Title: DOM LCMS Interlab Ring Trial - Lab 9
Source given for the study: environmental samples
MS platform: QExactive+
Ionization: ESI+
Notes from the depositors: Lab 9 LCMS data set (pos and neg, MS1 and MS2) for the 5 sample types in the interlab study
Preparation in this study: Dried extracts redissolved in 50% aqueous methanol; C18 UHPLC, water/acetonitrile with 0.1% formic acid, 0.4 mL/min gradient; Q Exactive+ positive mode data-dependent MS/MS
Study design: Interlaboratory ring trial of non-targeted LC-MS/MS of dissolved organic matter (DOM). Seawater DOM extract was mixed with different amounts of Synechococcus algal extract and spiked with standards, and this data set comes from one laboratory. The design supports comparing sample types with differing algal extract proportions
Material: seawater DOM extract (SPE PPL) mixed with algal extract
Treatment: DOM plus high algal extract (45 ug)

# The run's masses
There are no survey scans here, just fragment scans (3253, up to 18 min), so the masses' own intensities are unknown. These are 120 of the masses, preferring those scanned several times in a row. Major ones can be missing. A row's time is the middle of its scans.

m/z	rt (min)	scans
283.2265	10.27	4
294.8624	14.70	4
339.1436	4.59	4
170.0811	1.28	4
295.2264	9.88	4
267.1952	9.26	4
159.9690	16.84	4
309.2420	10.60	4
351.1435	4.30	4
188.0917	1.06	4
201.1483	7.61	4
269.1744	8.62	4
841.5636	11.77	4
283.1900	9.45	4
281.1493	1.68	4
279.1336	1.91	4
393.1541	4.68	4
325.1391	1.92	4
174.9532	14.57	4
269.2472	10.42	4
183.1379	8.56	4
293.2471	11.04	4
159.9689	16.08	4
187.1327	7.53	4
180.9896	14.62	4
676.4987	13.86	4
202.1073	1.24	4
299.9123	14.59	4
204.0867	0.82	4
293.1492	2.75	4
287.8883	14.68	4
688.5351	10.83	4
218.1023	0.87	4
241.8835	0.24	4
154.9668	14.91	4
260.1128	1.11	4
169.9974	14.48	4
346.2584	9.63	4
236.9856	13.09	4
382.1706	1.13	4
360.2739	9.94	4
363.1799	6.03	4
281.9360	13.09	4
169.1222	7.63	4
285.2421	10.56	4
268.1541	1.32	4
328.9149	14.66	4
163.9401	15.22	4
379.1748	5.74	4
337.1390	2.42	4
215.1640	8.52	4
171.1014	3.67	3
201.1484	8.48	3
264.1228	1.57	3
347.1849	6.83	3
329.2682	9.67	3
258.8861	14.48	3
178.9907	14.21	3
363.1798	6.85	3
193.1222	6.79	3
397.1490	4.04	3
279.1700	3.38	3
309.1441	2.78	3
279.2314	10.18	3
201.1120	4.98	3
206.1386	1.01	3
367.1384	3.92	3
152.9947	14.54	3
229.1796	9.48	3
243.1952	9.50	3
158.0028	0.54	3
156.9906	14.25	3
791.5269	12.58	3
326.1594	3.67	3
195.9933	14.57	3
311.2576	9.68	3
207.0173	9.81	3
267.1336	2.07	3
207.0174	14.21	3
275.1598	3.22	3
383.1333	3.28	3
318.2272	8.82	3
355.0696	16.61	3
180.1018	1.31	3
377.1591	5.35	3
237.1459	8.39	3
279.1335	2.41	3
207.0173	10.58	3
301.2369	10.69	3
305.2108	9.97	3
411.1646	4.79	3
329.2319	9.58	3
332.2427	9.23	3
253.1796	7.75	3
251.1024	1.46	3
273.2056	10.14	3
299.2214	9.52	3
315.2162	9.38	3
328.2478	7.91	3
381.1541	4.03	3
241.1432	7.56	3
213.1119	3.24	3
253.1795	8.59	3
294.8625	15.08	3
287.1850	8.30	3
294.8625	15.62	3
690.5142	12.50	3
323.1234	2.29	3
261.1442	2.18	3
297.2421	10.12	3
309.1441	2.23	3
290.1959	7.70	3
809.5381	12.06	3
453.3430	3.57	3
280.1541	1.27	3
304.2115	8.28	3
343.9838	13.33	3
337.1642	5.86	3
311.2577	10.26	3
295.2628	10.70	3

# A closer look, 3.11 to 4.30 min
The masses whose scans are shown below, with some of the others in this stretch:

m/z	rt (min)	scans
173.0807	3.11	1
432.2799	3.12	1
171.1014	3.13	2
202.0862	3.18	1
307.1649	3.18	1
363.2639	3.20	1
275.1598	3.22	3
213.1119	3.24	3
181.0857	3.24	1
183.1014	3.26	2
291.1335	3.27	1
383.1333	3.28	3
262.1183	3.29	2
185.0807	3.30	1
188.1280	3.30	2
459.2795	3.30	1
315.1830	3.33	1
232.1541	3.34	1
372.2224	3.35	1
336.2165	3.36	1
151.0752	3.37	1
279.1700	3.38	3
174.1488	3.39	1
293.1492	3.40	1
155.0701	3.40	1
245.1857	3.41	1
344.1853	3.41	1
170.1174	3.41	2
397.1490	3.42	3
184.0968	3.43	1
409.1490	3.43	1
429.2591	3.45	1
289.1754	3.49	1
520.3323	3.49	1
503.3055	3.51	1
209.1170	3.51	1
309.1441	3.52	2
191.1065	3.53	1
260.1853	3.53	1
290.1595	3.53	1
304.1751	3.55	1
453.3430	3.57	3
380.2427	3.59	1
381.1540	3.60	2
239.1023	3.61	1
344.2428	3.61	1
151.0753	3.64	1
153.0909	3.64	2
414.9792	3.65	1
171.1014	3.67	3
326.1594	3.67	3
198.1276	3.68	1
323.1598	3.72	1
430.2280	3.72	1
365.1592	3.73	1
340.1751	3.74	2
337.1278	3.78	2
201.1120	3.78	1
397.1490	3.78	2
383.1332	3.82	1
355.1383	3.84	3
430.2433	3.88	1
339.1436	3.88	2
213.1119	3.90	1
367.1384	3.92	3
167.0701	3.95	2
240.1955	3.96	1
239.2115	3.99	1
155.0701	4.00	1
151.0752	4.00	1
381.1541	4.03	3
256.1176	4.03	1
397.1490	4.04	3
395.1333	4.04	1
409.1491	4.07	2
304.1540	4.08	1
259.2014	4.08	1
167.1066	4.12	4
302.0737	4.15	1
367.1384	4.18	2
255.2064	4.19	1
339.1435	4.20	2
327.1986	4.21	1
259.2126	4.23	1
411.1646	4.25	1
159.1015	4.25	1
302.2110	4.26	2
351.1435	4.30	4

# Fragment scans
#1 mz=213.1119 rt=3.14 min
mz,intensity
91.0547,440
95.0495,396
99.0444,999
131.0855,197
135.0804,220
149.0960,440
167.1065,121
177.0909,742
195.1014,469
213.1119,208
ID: C11H17O4+; most likely C11H16O4 as [M+H]+. No structure assigned.
Possible structures for C11H16O4 [M+H]+ (probability):
  0.28 1-(2-methyl-5-oxooxolan-2-yl)hexane-2,5-dione, CC(=O)CCC(=O)CC1(C)CCC(=O)O1
  0.04 4-[(2-methyl-5-oxooxolan-2-yl)methyl]pent-4-enoic acid, C=C(CCC(=O)O)CC1(C)CCC(=O)O1
  0.68 other
Peak assignments:
  91.0547 C7H7+
  95.0495 C6H7O+
  99.0444 C5H7O2+
  131.0855 C10H11+
  135.0804 C9H11O+ (C2H6O3 lost)
  149.0960 C10H13O+ (CH2O2 + H2O lost)
  167.1065 C10H15O2+ (CH2O2 lost)
  177.0909 C11H13O2+ (2 H2O lost)
  195.1014 C11H15O3+ (H2O lost)
  213.1119 precursor

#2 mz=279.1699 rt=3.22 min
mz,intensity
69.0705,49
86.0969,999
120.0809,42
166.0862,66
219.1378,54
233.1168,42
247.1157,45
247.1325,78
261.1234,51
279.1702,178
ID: [M+H]+ of C15H22N2O3; a weak lead is H-Leu-Phe-OH, CC(C)CC(N)C(=O)NC(Cc1ccccc1)C(=O)O or something close to it. Class: Carboxylic acids and derivatives.
Possible structures for C15H22N2O3 [M+H]+ (probability):
  0.26 H-Leu-Phe-OH, CC(C)CC(N)C(=O)NC(Cc1ccccc1)C(=O)O
  0.07 H-Ile-Phe, CCC(C)C(N)C(=O)NC(Cc1ccccc1)C(=O)O
  0.67 other
Peak assignments:
  69.0705 C5H9+
  86.0969 C5H12N+
  120.0809 C8H10N+
  166.0862 C9H12NO2+
  219.1378 C14H19O2+ (CH4N2O lost)
  233.1168 C14H17O3+ (CH6N2 lost)
  279.1702 precursor

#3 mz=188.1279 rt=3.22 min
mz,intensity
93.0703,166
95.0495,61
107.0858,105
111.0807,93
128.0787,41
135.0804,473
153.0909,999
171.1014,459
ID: C9H18NO3+; most likely C9H14O3 as [M+NH4]+. No structure assigned. Class: Lactones.
Possible structures for C9H14O3 [M+NH4]+ (probability):
  0.22 5-(4-oxopentyl)oxolan-2-one, CC(=O)CCCC1CCC(=O)O1
  0.04 6-(3-oxobutyl)oxan-2-one, CC(=O)CCC1CCCC(=O)O1
  0.74 other
Peak assignments:
  93.0703 C7H9+
  95.0495 C6H7O+
  107.0858 C8H11+
  111.0807 C7H11O+ (C2H7NO2 lost)
  135.0804 C9H11O+ (2 H2O + NH3 lost)
  153.0909 C9H13O2+ (H2O + NH3 lost)
  171.1014 C9H15O3+ (NH3 lost)

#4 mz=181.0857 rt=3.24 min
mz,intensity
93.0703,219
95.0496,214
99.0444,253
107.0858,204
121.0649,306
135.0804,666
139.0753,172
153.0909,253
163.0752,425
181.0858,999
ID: Composition C10H13O3+; not identified further.
Peak assignments:
  93.0703 C7H9+ (C3H4O3 lost)
  95.0496 C6H7O+ (C4H6O2 lost)
  99.0444 C5H7O2+ (C5H6O lost)
  107.0858 C8H11+ (C2H2O3 lost)
  121.0649 C8H9O+ (C2H4O2 lost)
  135.0804 C9H11O+ (CH2O2 lost)
  139.0753 C8H11O2+ (C2H2O lost)
  153.0909 C9H13O2+ (CO lost)
  163.0752 C10H11O2+ (H2O lost)
  181.0858 precursor

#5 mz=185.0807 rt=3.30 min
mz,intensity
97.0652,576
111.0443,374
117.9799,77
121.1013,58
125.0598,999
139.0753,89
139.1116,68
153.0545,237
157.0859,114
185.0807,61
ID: Composition C9H13O4+; not identified further.
Peak assignments:
  97.0652 C6H9O+ (C3H4O3 lost)
  111.0443 C6H7O2+ (C3H6O2 lost)
  125.0598 C7H9O2+ (C2H4O2 lost)
  139.0753 C8H11O2+ (CH2O2 lost)
  153.0545 C8H9O3+ (CH4O lost)
  157.0859 C8H13O3+ (CO lost)
  185.0807 precursor

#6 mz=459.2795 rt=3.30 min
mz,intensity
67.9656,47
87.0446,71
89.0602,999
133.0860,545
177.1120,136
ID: decaethylene glycol, OCCOCCOCCOCCOCCOCCOCCOCCOCCOCCO; C20H42O11, [M+H]+. No standard was run. Class: Organooxygen compounds.
Possible structures for C20H42O11 [M+H]+ (probability):
  0.91 decaethylene glycol, OCCOCCOCCOCCOCCOCCOCCOCCOCCOCCO
  0.09 other
Peak assignments:
  87.0446 C4H7O2+
  89.0602 C4H9O2+
  133.0860 C6H13O3+
  177.1120 C8H17O4+

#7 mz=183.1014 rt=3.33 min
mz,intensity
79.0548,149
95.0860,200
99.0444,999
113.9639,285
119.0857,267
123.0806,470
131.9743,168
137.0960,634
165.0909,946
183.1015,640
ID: Composition C10H15O3+; not identified further.
Peak assignments:
  79.0548 C6H7+
  95.0860 C7H11+ (C3H4O3 lost)
  99.0444 C5H7O2+ (C5H8O lost)
  119.0857 C9H11+ (CH2O2 + H2O lost)
  123.0806 C8H11O+ (C2H4O2 lost)
  137.0960 C9H13O+ (CH2O2 lost)
  165.0909 C10H13O2+ (H2O lost)
  183.1015 precursor

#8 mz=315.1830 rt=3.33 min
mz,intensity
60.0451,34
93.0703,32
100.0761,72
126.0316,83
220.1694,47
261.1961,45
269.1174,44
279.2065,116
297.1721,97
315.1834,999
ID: Mass differences fit HCl to 279.2065. Fragments with one fitting formula: 100.0761 C5H10NO+, 93.0703 C7H9+. Formula: undetermined. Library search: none.

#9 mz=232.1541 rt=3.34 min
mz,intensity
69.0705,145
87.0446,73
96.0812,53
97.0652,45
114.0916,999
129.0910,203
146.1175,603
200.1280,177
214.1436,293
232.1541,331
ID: Composition C11H22NO4+; not identified further. Class: Fatty Acyls.
Peak assignments:
  69.0705 C5H9+
  87.0446 C4H7O2+
  96.0812 C6H10N+
  97.0652 C6H9O+
  114.0916 C6H12NO+
  129.0910 C7H13O2+
  146.1175 C7H16NO2+ (C4H6O2 lost)
  200.1280 C10H18NO3+ (CH4O lost)
  214.1436 C11H20NO3+ (H2O lost)
  232.1541 precursor

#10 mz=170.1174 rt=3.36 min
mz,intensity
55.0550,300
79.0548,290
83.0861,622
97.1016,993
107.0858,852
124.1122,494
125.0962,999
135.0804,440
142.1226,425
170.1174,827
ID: Composition C9H16NO2+; not identified further.
Peak assignments:
  55.0550 C4H7+
  79.0548 C6H7+ (C3H9NO2 lost)
  83.0861 C6H11+ (C3H5NO2 lost)
  97.1016 C7H13+ (C2H3NO2 lost)
  107.0858 C8H11+ (CH5NO2 lost)
  124.1122 C8H14N+ (CH2O2 lost)
  125.0962 C8H13O+ (CH3NO lost)
  135.0804 C9H11O+ (H2O + NH3 lost)
  142.1226 C8H16NO+ (CO lost)
  170.1174 precursor

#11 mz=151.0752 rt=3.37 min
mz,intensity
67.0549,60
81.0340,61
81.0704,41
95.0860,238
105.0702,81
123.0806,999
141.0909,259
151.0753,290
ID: Composition C9H11O2+; not identified further.
Peak assignments:
  67.0549 C5H7+ (C4H4O2 lost)
  81.0340 C5H5O+ (C4H6O lost)
  81.0704 C6H9+ (C3H2O2 lost)
  95.0860 C7H11+ (C2O2 lost)
  105.0702 C8H9+ (CH2O2 lost)
  123.0806 C8H11O+ (CO lost)
  151.0753 precursor

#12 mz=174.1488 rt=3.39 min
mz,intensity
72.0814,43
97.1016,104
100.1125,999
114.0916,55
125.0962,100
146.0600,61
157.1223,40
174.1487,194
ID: C9H20NO2+; most likely C9H19NO2 as [M+H]+. No structure assigned.
Peak assignments:
  72.0814 C4H10N+
  97.1016 C7H13+ (C2H7NO2 lost)
  100.1125 C6H14N+ (C3H6O2 lost)
  114.0916 C6H12NO+ (C3H8O lost)
  125.0962 C8H13O+
  157.1223 C9H17O2+ (NH3 lost)
  174.1487 precursor

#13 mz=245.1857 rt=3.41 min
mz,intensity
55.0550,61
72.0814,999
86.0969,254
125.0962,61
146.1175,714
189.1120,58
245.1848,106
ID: C12H25N2O3+; most likely C12H24N2O3 as [M+H]+. No structure assigned. Class: Carboxylic acids and derivatives.
Peak assignments:
  55.0550 C4H7+
  72.0814 C4H10N+
  86.0969 C5H12N+
  125.0962 C8H13O+
  146.1175 C7H16NO2+ (C5H9NO lost)
  245.1848 precursor

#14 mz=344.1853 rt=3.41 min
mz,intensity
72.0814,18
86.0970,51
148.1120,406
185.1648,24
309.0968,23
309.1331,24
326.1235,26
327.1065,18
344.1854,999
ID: Best ion formula, uncertain: C20H26NO4+.
Peak assignments:
  72.0814 C4H10N+
  86.0970 C5H12N+
  148.1120 C10H14N+
  344.1854 precursor

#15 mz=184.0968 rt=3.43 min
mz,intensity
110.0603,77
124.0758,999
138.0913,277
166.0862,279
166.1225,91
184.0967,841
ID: Composition C9H14NO3+; not identified further.
Peak assignments:
  110.0603 C6H8NO+ (C3H6O2 lost)
  124.0758 C7H10NO+ (C2H4O2 lost)
  138.0913 C8H12NO+ (CH2O2 lost)
  166.0862 C9H12NO2+ (H2O lost)
  184.0967 precursor

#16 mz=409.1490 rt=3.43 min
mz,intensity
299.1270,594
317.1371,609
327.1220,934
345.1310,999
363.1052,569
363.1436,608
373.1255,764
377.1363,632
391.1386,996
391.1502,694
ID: Best formula C22H21FN4OS as [M+H]+; not identified further.
Peak assignments:
  299.1270 C19H20FS+
  327.1220 C20H20FOS+ (C2H2N4 lost)
  373.1255 C22H19N3OS+•
  391.1386 C22H20FN4S+ (H2O lost)

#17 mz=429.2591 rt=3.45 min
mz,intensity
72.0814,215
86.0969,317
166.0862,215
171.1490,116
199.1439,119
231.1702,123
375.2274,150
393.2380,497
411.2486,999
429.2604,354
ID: C21H37N2O7+; most likely C21H36N2O7 as [M+H]+. No structure assigned.

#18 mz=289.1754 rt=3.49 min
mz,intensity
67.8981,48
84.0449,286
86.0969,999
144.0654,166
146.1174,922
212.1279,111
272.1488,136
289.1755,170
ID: C13H25N2O5+; most likely C13H24N2O5 as [M+H]+. No structure assigned. Class: Carboxylic acids and derivatives.
Possible structures for C13H24N2O5 [M+H]+ (probability):
  0.13 COC(=O)C(N)CCC(=O)NC(CC(C)C)C(=O)OC (in silico)
  0.87 other
Peak assignments:
  84.0449 C4H6NO+
  86.0969 C5H12N+
  144.0654 C6H10NO3+
  146.1174 C7H16NO2+
  212.1279 C11H18NO3+ (C2H7NO2 lost)
  289.1755 precursor

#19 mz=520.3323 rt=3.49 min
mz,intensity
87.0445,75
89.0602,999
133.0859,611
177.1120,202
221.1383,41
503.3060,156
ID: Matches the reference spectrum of undecaethylene glycol. Formula C22H46O12, ion [M+NH4]+, structure OCCOCCOCCOCCOCCOCCOCCOCCOCCOCCOCCO. Class: Organic oxygen compounds / Organooxygen compounds.
Peak assignments:
  87.0445 C4H7O2+
  89.0602 C4H9O2+
  133.0859 C6H13O3+
  177.1120 C8H17O4+
  221.1383 C10H21O5+
  503.3060 C22H47O12+ (NH3 lost)

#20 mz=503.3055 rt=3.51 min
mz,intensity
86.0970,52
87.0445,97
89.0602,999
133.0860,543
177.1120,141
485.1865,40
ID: Elutes with scan 19, and the two masses fit one molecule, C22H46O12, as [M+NH4]+ there and [M+H]+ here. Level 3: C22H46O12 | [M+H]+ | undecaethylene glycol or isomer | O(CCOCCOCCOCCOCCO)CCOCCOCCOCCOCCOCCO. (Organooxygen compounds).
Peak assignments:
  87.0445 C4H7O2+
  89.0602 C4H9O2+
  133.0860 C6H13O3+
  177.1120 C8H17O4+

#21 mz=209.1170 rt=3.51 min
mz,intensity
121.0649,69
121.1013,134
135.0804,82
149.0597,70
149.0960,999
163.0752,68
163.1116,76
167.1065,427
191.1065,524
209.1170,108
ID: Composition C12H17O3+; not identified further. May be an in-source fragment.
Peak assignments:
  121.0649 C8H9O+ (C4H8O2 lost)
  121.1013 C9H13+ (C3H4O3 lost)
  135.0804 C9H11O+ (C3H6O2 lost)
  149.0597 C9H9O2+ (C3H8O lost)
  149.0960 C10H13O+ (C2H4O2 lost)
  163.0752 C10H11O2+ (C2H6O lost)
  163.1116 C11H15O+ (CH2O2 lost)
  167.1065 C10H15O2+ (C2H2O lost)
  191.1065 C12H15O2+ (H2O lost)
  209.1170 precursor

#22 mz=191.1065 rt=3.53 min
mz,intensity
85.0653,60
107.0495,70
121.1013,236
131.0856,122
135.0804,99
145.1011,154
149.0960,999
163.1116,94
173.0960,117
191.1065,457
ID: Composition C12H15O2+; not identified further.
Peak assignments:
  85.0653 C5H9O+
  107.0495 C7H7O+ (C5H8O lost)
  121.1013 C9H13+ (C3H2O2 lost)
  131.0856 C10H11+ (C2H4O2 lost)
  135.0804 C9H11O+ (C3H4O lost)
  145.1011 C11H13+ (CH2O2 lost)
  149.0960 C10H13O+ (C2H2O lost)
  163.1116 C11H15O+ (CO lost)
  173.0960 C12H13O+ (H2O lost)
  191.1065 precursor

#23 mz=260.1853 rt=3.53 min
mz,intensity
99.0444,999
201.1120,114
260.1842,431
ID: Composition C13H26NO4+; not identified further.
Possible structures for C13H26NO4 [M]+ (probability):
  0.09 [4-carboxy-3-(3-methylbutanoyloxy)butyl]-trimethylazanium, CC(C)CC(=O)OC(CC[N+](C)(C)C)CC(=O)O
  0.05 (4-carboxy-3-pentanoyloxybutyl)-trimethylazanium, CCCCC(=O)OC(CC[N+](C)(C)C)CC(=O)O
  0.86 other
Peak assignments:
  99.0444 C5H7O2+
  201.1120 C10H17O4+ (C3H9N lost)
  260.1842 precursor

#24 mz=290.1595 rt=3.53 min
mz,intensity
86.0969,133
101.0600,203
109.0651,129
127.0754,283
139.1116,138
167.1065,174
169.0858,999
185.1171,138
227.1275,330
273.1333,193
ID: C13H24NO6+; most likely C13H20O6 as [M+NH4]+. No structure assigned.
Possible structures for C13H20O6 [M+NH4]+ (probability):
  0.05 6,8-dioxotridecanedioic acid, O=C(O)CCCCC(=O)CC(=O)CCCCC(=O)O
  0.03 CCC1CC(=O)OC(C)CC(=O)OC(C)CC(=O)O1
  0.03 CC(C)(CC(=O)CC(=O)CC(C)(C)C(=O)O)C(=O)O (in silico)
  0.89 other
Peak assignments:
  101.0600 C5H9O2+
  109.0651 C7H9O+
  127.0754 C7H11O2+
  139.1116 C9H15O+
  167.1065 C10H15O2+
  169.0858 C9H13O3+
  185.1171 C10H17O3+
  227.1275 C12H19O4+ (CH5NO2 lost)
  273.1333 C13H21O6+ (NH3 lost)

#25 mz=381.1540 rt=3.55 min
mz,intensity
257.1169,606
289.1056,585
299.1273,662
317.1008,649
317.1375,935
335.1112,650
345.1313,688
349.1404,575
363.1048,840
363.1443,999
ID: C19H25O8+; most likely C19H24O8 as [M+H]+. No structure assigned.
Peak assignments:
  257.1169 C16H17O3+
  363.1443 C19H23O7+ (H2O lost)

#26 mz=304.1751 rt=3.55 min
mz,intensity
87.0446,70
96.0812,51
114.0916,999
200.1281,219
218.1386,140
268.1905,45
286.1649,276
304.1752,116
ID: C14H26NO6+; most likely C14H25NO6 as [M+H]+. No structure assigned. Class: Fatty Acyls.
Peak assignments:
  87.0446 C4H7O2+
  96.0812 C6H10N+
  114.0916 C6H12NO+
  200.1281 C10H18NO3+
  218.1386 C10H20NO4+ (C4H6O2 lost)
  286.1649 C14H24NO5+ (H2O lost)
  304.1752 precursor

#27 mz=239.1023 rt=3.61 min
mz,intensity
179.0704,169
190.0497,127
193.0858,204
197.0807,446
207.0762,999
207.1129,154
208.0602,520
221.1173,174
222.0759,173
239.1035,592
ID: Composition C11H15N2O4+; not identified further.
Peak assignments:
  179.0704 C10H11O3+ (CH4N2O lost)
  190.0497 C10H8NO3+
  197.0807 C10H13O4+ (CH2N2 lost)
  207.0762 C10H11N2O3+ (CH4O lost)
  208.0602 C10H10NO4+ (CH5N lost)
  222.0759 C11H12NO4+ (NH3 lost)
  239.1035 precursor

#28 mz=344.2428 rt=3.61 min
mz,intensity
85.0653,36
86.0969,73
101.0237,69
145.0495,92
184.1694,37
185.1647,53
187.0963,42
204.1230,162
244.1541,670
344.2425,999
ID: C18H34NO5+; most likely C18H33NO5 as [M+H]+. No structure assigned. Class: Fatty Acyls.
Possible structures for C18H33NO5 [M+H]+ (probability):
  0.08 CC(C)OC(=O)CCC(=O)OCCN1C(C)(C)CC(O)CC1(C)C (in silico)
  0.06 COC(C)C(=O)CCC(=O)OCCN1C(C)(C)CC(O)CC1(C)C
  0.04 CCCOC(=O)CCC(=O)OCCN1C(C)(C)CC(O)CC1(C)C (in silico)
  0.82 other
Peak assignments:
  85.0653 C5H9O+
  86.0969 C5H12N+
  101.0237 C4H5O3+
  145.0495 C6H9O4+
  184.1694 C11H22NO+
  187.0963 C9H15O4+
  204.1230 C9H18NO4+
  244.1541 C12H22NO4+
  344.2425 precursor

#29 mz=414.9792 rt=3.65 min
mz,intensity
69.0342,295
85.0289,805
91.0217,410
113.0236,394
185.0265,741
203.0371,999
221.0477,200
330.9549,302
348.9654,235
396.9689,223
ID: Mass differences fit H2O to 396.9689. Fragments with one fitting formula: 113.0236 C5H5O3+, 85.0289 C4H5O2+. Formula: undetermined. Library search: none.

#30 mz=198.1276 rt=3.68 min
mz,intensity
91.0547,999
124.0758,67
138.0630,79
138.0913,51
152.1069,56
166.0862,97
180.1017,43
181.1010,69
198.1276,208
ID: Composition C14H16N+; not identified further. Class: Benzene and substituted derivatives.
Peak assignments:
  91.0547 C7H7+
  181.1010 C14H13+ (NH3 lost)
  198.1276 precursor

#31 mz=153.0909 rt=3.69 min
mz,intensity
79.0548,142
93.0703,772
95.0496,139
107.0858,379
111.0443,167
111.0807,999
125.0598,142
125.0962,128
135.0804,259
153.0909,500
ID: Composition C9H13O2+; not identified further.
Peak assignments:
  79.0548 C6H7+ (C3H6O2 lost)
  93.0703 C7H9+ (C2H4O2 lost)
  95.0496 C6H7O+ (C3H6O lost)
  107.0858 C8H11+ (CH2O2 lost)
  111.0443 C6H7O2+ (C3H6 lost)
  111.0807 C7H11O+ (C2H2O lost)
  125.0598 C7H9O2+ (C2H4 lost)
  125.0962 C8H13O+ (CO lost)
  135.0804 C9H11O+ (H2O lost)
  153.0909 precursor

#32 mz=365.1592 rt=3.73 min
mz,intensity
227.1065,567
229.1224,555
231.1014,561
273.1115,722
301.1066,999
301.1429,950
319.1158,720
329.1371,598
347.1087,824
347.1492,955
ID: C19H25O7+; most likely C19H24O7 as [M+H]+. No structure assigned.

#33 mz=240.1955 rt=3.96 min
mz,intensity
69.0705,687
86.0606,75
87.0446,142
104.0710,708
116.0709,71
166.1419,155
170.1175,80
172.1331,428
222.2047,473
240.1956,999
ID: C14H26NO2+; most likely C14H25NO2 as [M+H]+. No structure assigned.
Possible structures for C14H25NO2 [M+H]+ (probability):
  0.11 CC(C)=CCN(CC=C(C)C)CCCC(=O)O (in silico)
  0.89 other
Peak assignments:
  69.0705 C5H9+
  86.0606 C4H8NO+
  87.0446 C4H7O2+
  104.0710 C4H10NO2+
  116.0709 C5H10NO2+
  170.1175 C9H16NO2+ (C5H10 lost)
  172.1331 C9H18NO2+ (C5H8 lost)
  240.1956 precursor

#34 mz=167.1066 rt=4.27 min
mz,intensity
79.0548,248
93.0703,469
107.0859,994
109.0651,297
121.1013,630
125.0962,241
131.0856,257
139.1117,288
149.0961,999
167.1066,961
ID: Composition C10H15O2+; not identified further.
Peak assignments:
  79.0548 C6H7+ (C4H8O2 lost)
  93.0703 C7H9+ (C3H6O2 lost)
  107.0859 C8H11+ (C2H4O2 lost)
  109.0651 C7H9O+ (C3H6O lost)
  121.1013 C9H13+ (CH2O2 lost)
  125.0962 C8H13O+ (C2H2O lost)
  131.0856 C10H11+ (2 H2O lost)
  139.1117 C9H15O+ (CO lost)
  149.0961 C10H13O+ (H2O lost)
  167.1066 precursor

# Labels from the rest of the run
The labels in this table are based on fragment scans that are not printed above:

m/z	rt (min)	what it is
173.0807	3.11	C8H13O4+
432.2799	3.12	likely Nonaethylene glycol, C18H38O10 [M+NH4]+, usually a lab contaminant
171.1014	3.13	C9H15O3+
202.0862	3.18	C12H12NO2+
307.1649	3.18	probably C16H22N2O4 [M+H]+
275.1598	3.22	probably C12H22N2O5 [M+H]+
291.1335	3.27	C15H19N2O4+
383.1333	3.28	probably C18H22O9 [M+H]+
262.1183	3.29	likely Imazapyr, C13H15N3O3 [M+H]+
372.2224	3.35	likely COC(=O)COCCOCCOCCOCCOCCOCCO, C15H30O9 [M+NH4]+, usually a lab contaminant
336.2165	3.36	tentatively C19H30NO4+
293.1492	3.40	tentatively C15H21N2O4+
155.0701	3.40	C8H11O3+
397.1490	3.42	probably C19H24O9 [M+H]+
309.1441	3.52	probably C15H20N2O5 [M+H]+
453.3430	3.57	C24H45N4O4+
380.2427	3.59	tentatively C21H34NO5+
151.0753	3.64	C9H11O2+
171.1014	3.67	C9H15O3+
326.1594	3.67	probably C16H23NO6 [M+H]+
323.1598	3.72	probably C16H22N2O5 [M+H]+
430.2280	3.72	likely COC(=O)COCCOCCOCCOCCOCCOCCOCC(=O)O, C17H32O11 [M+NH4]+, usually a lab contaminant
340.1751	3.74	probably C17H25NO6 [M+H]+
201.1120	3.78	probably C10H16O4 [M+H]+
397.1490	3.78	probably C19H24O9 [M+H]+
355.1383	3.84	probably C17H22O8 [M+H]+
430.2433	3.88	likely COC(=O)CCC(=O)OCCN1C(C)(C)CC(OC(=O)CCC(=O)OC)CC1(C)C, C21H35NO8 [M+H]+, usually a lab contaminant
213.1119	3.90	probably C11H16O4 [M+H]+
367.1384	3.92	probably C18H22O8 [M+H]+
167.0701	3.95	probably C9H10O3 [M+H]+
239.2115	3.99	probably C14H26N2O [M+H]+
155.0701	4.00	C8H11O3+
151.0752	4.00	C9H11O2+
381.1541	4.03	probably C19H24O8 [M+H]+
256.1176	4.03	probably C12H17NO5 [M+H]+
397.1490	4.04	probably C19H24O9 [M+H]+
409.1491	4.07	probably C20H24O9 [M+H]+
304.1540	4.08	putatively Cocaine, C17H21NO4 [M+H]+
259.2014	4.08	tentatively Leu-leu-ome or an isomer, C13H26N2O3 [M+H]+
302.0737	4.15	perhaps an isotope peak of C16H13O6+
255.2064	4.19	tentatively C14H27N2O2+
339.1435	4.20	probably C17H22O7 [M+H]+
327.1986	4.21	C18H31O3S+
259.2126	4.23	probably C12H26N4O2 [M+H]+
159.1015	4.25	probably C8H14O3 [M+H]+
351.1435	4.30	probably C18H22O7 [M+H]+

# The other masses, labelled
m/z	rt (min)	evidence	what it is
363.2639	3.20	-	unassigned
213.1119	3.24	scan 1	probably C11H16O4 [M+H]+
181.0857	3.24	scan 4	C10H13O3+
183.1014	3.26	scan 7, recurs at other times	C10H15O3+ (perhaps background, or a peak's tail)
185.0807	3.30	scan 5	C9H13O4+
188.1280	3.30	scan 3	probably C9H14O3 [M+NH4]+
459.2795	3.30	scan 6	decaethylene glycol, C20H42O11 [M+H]+, usually a lab contaminant
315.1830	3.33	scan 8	unassigned
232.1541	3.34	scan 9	C11H22NO4+
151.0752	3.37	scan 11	C9H11O2+
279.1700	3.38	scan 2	tentatively H-Leu-Phe-OH or an isomer, C15H22N2O3 [M+H]+
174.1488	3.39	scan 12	probably C9H19NO2 [M+H]+
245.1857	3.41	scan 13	probably C12H24N2O3 [M+H]+
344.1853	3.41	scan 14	tentatively C20H26NO4+
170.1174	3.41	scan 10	C9H16NO2+
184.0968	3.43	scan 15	C9H14NO3+
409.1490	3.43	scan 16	probably C22H21FN4OS [M+H]+
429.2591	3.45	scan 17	probably C21H36N2O7 [M+H]+
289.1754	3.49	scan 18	probably C13H24N2O5 [M+H]+
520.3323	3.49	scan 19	putatively undecaethylene glycol, C22H46O12 [M+NH4]+, usually a lab contaminant
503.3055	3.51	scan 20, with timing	probably [M+H]+ of the molecule that gives 520.3323 (putatively undecaethylene glycol), usually a lab contaminant
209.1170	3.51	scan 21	C12H17O3+
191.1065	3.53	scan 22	C12H15O2+
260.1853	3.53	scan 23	C13H26NO4+
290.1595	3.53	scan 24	probably C13H20O6 [M+NH4]+
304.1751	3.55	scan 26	probably C14H25NO6 [M+H]+
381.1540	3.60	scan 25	probably C19H24O8 [M+H]+
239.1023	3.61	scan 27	C11H15N2O4+
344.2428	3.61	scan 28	probably C18H33NO5 [M+H]+
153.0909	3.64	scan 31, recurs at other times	C9H13O2+ (perhaps background, or a peak's tail)
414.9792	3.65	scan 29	unassigned
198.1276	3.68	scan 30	C14H16N+
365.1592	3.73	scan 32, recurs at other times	probably C19H24O7 [M+H]+ (perhaps background, or a peak's tail)
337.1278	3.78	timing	probably [M+H-H2O]+ of the molecule that gives 355.1383 (C17H22O8)
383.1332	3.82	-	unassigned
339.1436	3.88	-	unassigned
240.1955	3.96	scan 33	probably C14H25NO2 [M+H]+
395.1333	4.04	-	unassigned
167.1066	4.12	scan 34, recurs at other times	C10H15O2+ (perhaps background, or a peak's tail)
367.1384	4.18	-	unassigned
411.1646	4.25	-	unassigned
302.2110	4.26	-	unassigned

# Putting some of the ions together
- At 3.49 min, 2 masses probably come from one molecule, putatively undecaethylene glycol (C22H46O12), usually a lab contaminant: 520.3323 [M+NH4]+ and 503.3055 [M+H]+.
- At 3.84 min, 2 masses probably come from one molecule, C17H22O8: 355.1383 [M+H]+ and 337.1278 [M+H-H2O]+.